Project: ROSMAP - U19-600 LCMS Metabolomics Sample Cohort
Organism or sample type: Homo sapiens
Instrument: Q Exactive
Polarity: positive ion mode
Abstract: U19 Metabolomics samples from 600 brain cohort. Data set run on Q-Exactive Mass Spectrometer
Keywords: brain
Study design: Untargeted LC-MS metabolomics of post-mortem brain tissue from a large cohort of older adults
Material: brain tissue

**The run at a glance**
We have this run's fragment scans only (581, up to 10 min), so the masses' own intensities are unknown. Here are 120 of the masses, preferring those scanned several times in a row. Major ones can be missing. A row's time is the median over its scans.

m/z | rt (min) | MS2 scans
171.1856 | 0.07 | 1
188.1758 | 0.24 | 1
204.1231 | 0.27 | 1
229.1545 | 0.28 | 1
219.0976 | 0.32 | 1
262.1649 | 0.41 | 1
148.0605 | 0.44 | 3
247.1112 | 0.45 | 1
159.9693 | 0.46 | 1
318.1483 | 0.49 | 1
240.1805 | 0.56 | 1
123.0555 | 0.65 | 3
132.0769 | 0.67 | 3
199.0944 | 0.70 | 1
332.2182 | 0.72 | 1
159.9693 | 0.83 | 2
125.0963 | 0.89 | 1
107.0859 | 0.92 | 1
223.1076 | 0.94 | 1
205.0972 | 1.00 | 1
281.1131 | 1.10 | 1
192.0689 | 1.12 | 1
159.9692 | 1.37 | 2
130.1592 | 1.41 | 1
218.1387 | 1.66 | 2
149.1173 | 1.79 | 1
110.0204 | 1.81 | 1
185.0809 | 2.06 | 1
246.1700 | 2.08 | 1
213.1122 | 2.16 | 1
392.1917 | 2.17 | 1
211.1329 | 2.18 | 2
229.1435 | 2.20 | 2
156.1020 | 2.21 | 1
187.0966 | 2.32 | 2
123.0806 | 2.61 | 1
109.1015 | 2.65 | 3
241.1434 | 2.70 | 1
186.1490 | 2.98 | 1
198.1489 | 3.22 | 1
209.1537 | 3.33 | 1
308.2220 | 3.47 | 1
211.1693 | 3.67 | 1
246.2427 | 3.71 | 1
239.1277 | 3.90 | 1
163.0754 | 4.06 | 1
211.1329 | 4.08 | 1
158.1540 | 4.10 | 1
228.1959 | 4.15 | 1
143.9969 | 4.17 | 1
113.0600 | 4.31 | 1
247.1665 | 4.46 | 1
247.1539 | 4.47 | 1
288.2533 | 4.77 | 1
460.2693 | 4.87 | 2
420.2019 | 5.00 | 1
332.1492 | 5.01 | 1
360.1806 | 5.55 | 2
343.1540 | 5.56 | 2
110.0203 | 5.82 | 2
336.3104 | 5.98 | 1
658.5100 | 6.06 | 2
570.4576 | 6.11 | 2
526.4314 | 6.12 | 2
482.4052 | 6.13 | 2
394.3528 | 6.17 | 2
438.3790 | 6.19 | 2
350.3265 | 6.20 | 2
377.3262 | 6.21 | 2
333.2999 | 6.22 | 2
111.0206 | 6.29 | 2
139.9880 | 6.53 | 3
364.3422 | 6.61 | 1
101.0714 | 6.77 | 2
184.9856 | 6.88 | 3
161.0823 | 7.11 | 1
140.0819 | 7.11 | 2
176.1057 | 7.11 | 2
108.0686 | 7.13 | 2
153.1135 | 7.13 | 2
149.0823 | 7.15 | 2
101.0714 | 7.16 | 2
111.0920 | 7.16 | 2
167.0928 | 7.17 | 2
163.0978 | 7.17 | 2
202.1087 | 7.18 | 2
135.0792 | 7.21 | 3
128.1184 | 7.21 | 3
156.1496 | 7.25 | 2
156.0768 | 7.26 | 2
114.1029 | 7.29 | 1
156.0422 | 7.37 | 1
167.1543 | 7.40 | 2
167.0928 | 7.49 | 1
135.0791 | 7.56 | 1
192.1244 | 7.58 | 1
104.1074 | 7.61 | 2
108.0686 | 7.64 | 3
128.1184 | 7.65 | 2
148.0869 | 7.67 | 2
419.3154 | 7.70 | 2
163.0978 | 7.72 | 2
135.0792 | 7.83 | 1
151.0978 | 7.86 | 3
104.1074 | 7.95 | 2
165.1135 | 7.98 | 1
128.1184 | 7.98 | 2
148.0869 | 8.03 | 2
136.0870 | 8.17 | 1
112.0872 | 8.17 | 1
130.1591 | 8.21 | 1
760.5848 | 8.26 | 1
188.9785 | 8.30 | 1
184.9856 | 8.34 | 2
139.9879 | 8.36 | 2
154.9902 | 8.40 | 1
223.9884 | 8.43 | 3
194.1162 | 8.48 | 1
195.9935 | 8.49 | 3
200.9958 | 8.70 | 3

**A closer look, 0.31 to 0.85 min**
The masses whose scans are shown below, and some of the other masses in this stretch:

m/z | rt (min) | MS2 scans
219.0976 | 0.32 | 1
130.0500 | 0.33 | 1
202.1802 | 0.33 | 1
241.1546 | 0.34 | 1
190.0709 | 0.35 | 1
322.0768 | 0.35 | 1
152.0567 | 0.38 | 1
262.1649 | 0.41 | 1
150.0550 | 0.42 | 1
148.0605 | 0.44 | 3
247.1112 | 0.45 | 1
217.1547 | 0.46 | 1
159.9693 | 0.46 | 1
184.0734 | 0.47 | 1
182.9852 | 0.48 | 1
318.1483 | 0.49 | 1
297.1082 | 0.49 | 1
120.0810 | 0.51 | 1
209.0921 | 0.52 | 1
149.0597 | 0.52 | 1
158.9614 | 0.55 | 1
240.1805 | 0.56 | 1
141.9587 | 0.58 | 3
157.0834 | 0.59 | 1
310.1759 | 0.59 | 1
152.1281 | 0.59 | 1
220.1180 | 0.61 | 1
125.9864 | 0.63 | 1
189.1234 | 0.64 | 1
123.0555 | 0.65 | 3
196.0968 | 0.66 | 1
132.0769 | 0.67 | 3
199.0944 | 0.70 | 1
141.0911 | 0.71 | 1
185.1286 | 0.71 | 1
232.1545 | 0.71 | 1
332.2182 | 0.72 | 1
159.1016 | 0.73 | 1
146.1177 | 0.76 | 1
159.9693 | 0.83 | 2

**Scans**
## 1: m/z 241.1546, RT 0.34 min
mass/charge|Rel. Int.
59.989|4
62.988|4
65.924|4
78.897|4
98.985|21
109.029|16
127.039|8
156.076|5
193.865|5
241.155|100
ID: Best ion formula, uncertain: C12H21N2O3+. A better scan would help confirm this.

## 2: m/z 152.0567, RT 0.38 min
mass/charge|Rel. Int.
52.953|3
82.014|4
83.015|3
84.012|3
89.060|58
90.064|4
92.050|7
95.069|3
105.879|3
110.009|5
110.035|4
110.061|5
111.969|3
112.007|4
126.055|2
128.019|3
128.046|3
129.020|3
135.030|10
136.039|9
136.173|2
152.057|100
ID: Ion formula C5H6N5O+; adduct and structure open. A better scan would help confirm this.

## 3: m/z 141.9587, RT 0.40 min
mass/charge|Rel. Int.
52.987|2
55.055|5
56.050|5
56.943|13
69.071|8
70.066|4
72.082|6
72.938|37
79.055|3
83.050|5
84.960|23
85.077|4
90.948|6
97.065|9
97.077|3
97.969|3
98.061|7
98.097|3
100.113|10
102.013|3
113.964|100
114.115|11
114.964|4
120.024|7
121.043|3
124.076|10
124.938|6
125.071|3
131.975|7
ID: Reads as inorganic or metal-containing ion.

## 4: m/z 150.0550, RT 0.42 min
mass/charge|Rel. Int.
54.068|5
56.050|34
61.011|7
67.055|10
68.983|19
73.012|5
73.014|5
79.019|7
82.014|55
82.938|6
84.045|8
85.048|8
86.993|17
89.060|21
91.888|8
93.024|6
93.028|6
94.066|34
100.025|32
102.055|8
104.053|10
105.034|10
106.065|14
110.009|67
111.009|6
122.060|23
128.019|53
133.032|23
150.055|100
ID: Ion formula C8H8NO2+; adduct and structure open. A better scan would help confirm this. Much of the strong signal is not assigned to this ion.

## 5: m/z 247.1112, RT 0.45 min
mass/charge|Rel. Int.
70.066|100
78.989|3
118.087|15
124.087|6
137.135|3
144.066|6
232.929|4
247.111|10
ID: Tentatively Prolyl-Methionine, CSCCC(NC(=O)C1CCCN1)C(=O)O or a related isomer (C10H18N2O3S, [M+H]+). Class: Carboxylic acids and derivatives.
Peak assignments: 70.066 C4H8N+; 118.087 C5H12NO2+; 144.066 C6H10NO3+; 247.111 precursor

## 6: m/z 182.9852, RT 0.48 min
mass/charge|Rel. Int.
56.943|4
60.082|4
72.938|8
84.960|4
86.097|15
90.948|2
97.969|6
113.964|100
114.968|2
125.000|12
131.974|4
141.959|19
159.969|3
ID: Reads as inorganic or metal-containing ion.

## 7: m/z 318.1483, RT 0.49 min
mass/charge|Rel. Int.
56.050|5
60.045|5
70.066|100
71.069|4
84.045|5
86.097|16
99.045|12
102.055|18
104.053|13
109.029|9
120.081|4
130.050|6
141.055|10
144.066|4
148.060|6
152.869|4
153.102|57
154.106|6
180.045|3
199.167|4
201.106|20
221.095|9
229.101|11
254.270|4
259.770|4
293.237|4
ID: Tentatively Pro-Met-Ala, CSCCC(NC(=O)C1CCCN1)C(=O)NC(C)C(=O)O or a related isomer (C13H23N3O4S, [M+H]+). Class: Carboxylic acids and derivatives.
Peak assignments: 56.050 C3H6N+; 60.045 C2H6NO+; 70.066 C4H8N+; 84.045 C4H6NO+; 86.097 C5H12N+; 99.045 C5H7O2+; 102.055 C4H8NO2+; 104.053 C4H10NS+; 109.029 C6H5O2+; 130.050 C5H8NO3+; 141.055 C7H9O3+; 144.066 C6H10NO3+; 148.060 C5H10NO4+; 153.102 C8H13N2O+; 201.106 C9H17N2OS+; 221.095 C8H17N2O3S+ loss of C5H7NO; 229.101 C10H17N2O2S+ loss of C3H7NO2

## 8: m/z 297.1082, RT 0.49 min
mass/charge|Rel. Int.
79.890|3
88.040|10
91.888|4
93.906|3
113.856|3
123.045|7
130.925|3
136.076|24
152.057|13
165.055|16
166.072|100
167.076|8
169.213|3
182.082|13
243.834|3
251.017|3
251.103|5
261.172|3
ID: Best ion formula, uncertain: C13H17N2O6+.
Ranked candidates for C13H16N2O6 [M+H]+: NC(CC(=O)NC(Cc1ccc(O)cc1)C(=O)O)C(=O)O, p=0.21; Aspartyltyrosine, NC(CC(=O)O)C(=O)NC(Cc1ccc(O)cc1)C(=O)O, p=0.16; something else, p=0.63
Peak assignments: 88.040 C3H6NO2+; 123.045 C7H7O2+; 136.076 C8H10NO+; 165.055 C9H9O3+; 166.072 C5H12NO5+; 182.082 C9H12NO3+; 251.103 C12H15N2O4+ loss of CH2O2

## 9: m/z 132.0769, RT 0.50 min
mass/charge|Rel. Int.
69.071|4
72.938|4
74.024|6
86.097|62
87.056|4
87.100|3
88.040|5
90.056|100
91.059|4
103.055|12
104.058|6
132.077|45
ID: Likely Creatine, CN(CC(=O)O)C(=N)N (C4H9N3O2, [M+H]+). Class: Carboxylic acids and derivatives.
Ranked candidates for C4H9N3O2 [M+H]+: Creatine, CN(CC(=O)O)C(=N)N, p=0.85; something else, p=0.15
Peak assignments: 74.024 C2H4NO2+ loss of C2H6N2; 88.040 C3H6NO2+ loss of CH4N2; 90.056 C3H8NO2+ loss of CH2N2; 132.077 precursor

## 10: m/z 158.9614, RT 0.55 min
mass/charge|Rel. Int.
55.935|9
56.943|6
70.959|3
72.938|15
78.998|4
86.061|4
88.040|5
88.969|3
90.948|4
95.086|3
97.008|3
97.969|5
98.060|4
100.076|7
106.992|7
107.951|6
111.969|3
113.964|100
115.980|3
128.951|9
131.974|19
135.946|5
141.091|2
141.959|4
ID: Reads as salt cluster ion.

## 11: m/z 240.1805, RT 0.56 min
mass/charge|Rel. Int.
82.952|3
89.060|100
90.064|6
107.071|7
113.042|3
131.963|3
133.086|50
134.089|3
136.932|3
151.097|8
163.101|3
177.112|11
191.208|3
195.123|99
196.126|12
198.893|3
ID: Likely 3,6,9,12-Tetraoxatetradecan-1-ol, CCOCCOCCOCCOCCO (C10H22O5, [M+NH4]+). Class: Organooxygen compounds.
Ranked candidates for C10H22O5 [M+NH4]+: 3,6,9,12-Tetraoxatetradecan-1-ol, CCOCCOCCOCCOCCO, p=0.73; something else, p=0.27
Peak assignments: 89.060 C4H9O2+; 107.071 C4H11O3+ from *OCCOCCO; 151.097 C6H15O4+ from *OCCOCCOCCO; 177.112 C8H17O4+; 195.123 C8H19O5+ loss of C2H7N

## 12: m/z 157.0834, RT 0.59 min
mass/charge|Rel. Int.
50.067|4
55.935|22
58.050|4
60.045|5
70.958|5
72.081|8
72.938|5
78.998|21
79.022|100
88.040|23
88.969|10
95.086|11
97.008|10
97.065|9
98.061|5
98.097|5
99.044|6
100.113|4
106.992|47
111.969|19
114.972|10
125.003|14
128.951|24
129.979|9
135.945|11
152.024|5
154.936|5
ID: Best ion formula, uncertain: C6H14NaO3+. This ion alone may not settle the call. Much of the strong signal is not assigned to this ion.

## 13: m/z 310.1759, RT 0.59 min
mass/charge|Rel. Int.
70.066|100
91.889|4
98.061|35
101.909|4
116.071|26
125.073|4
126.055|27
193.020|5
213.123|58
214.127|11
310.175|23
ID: [M+H]+ of C15H23N3O4; probably Pro-Pro-Pro, O=C(O)C1CCCN1C(=O)C1CCCN1C(=O)C1CCCN1 or a near isomer. Class: Polypeptides.
Peak assignments: 70.066 C4H8N+; 98.061 C5H8NO+; 116.071 C5H10NO2+; 126.055 C6H8NO2+; 213.123 C10H17N2O3+ loss of C5H7NO; 310.175 precursor

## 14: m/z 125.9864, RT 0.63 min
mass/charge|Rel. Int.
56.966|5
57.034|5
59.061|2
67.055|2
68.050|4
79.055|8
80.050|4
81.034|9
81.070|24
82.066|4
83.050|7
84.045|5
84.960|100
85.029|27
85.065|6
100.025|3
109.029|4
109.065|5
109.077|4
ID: No annotation.

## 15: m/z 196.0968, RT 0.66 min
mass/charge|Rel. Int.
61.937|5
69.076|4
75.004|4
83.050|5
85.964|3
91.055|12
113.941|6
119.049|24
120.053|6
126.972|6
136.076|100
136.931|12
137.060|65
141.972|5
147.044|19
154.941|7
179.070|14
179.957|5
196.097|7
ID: [M+H]+ of C10H13NO3; best candidate, uncertain: Tyrosine methyl ester, COC(=O)C(N)Cc1ccc(O)cc1. Class: Carboxylic acids and derivatives.
Ranked candidates for C10H13NO3 [M+H]+: Tyrosine methyl ester, COC(=O)C(N)Cc1ccc(O)cc1, p=0.56; methyl 2-amino-3-(2-hydroxyphenyl)propanoate, COC(=O)C(N)Cc1ccccc1O, p=0.03; something else, p=0.41
Peak assignments: 83.050 C5H7O+; 91.055 C7H7+; 119.049 C8H7O+ loss of C2H7NO2; 136.076 C8H10NO+ loss of C2H4O2; 137.060 C8H9O2+ loss of C2H5NO; 147.044 C9H7O2+; 179.070 C10H11O3+ loss of NH3; 196.097 precursor

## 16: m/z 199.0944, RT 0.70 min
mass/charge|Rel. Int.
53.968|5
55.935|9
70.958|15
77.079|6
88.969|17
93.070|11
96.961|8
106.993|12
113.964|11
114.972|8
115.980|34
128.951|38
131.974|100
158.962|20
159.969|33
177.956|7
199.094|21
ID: Best ion formula, uncertain: C8H16NaO4+. This ion alone may not settle the call. Much of the strong signal is not assigned to this ion.

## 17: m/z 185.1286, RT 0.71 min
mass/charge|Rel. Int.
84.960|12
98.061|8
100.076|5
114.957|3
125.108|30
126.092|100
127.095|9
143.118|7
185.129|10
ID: [M+H]+ of C9H16N2O2; best candidate, uncertain: N-[3-(2-oxopyrrolidin-1-yl)propyl]acetamide, CC(=O)NCCCN1CCCC1=O.
Ranked candidates for C9H16N2O2 [M+H]+: N-[3-(2-oxopyrrolidin-1-yl)propyl]acetamide, CC(=O)NCCCN1CCCC1=O, p=0.50; something else, p=0.50
Peak assignments: 98.061 C5H8NO+ loss of C4H9NO; 100.076 C5H10NO+ loss of C4H7NO; 125.108 C7H13N2+ loss of C2H4O2; 126.092 C7H12NO+ loss of C2H5NO; 143.118 C7H15N2O+ loss of C2H2O; 185.129 precursor

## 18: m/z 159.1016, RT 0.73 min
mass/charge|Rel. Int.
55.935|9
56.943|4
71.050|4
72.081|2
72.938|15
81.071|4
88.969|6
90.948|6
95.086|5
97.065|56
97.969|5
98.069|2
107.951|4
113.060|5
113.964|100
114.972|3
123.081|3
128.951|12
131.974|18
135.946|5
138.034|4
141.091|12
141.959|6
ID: Likely formula C8H14O3 ([M+H]+, ion C8H15O3+). Much of the strong signal is not assigned to this ion.

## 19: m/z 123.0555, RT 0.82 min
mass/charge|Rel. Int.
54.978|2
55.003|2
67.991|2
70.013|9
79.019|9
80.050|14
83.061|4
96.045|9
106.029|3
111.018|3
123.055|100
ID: [M+H]+ of C6H6N2O; best candidate, uncertain: Nicotinamide, NC(=O)c1cccnc1.
Ranked candidates for C6H6N2O [M+H]+: Nicotinamide, NC(=O)c1cccnc1, p=0.64; Isonicotinamide, NC(=O)c1ccncc1, p=0.05; something else, p=0.31
Peak assignments: 79.019 C5H3O+ loss of CH4N2; 80.050 C5H6N+ loss of HNCO; 96.045 C5H6NO+ loss of HCN; 106.029 C6H4NO+ loss of NH3; 123.055 precursor

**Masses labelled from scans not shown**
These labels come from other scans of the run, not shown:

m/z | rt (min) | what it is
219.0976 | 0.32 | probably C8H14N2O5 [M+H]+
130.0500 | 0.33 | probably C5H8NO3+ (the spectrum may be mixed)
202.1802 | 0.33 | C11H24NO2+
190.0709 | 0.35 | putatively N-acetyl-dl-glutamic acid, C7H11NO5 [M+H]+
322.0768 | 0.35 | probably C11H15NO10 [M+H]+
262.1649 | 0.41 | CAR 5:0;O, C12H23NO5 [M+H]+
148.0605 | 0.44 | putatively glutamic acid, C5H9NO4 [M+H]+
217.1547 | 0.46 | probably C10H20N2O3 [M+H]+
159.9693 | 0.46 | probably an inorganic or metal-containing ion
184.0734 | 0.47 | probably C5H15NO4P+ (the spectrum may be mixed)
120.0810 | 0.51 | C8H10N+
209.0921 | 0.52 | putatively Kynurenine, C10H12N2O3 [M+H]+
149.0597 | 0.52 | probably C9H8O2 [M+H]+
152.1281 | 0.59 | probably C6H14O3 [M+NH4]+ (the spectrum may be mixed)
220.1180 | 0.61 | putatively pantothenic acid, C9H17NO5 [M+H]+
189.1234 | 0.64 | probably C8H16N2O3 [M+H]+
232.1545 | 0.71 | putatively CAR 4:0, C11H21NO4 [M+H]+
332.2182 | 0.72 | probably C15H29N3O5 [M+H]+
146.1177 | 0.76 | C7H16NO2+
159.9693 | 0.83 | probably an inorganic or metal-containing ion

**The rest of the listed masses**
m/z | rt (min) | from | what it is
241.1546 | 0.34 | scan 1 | tentatively C12H21N2O3+
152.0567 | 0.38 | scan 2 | probably C5H6N5O+
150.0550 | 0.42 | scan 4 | probably C8H8NO2+ (the spectrum may be mixed)
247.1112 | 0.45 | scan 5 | tentatively Prolyl-Methionine or an isomer, C10H18N2O3S [M+H]+
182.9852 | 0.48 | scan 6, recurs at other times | probably an inorganic or metal-containing ion (perhaps background, or a peak's tail)
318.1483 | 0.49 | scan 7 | tentatively Pro-Met-Ala or an isomer, C13H23N3O4S [M+H]+
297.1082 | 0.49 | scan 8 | tentatively C13H17N2O6+
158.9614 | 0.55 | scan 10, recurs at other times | probably a salt cluster ion (perhaps background, or a peak's tail)
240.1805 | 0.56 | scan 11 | likely 3,6,9,12-Tetraoxatetradecan-1-ol, C10H22O5 [M+NH4]+, usually a lab contaminant
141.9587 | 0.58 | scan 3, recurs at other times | probably an inorganic or metal-containing ion (perhaps background, or a peak's tail)
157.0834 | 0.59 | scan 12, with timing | probably [M+Na]+ of the molecule that gives 152.1281 (C6H14O3)
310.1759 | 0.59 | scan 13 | likely Pro-Pro-Pro or an isomer, C15H23N3O4 [M+H]+
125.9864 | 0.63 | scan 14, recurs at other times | unknown (perhaps background, or a peak's tail)
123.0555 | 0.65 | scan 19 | tentatively Nicotinamide, C6H6N2O [M+H]+
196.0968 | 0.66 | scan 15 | tentatively Tyrosine methyl ester, C10H13NO3 [M+H]+
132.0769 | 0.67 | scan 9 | likely Creatine, C4H9N3O2 [M+H]+
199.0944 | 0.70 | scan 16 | tentatively C8H16NaO4+ (the spectrum may be mixed)
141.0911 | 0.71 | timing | probably [M+H-H2O]+ of the molecule that gives 159.1016 (C8H14O3)
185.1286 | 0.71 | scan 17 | tentatively N-[3-(2-oxopyrrolidin-1-yl)propyl]acetamide, C9H16N2O2 [M+H]+
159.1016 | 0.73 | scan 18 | probably C8H14O3 [M+H]+ (the spectrum may be mixed)

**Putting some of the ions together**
- At 0.59 min, 2 masses probably come from one molecule, C6H14O3: 152.1281 [M+NH4]+ and 157.0834 [M+Na]+.
- At 0.73 min, 2 masses probably come from one molecule, C8H14O3: 159.1016 [M+H]+ and 141.0911 [M+H-H2O]+.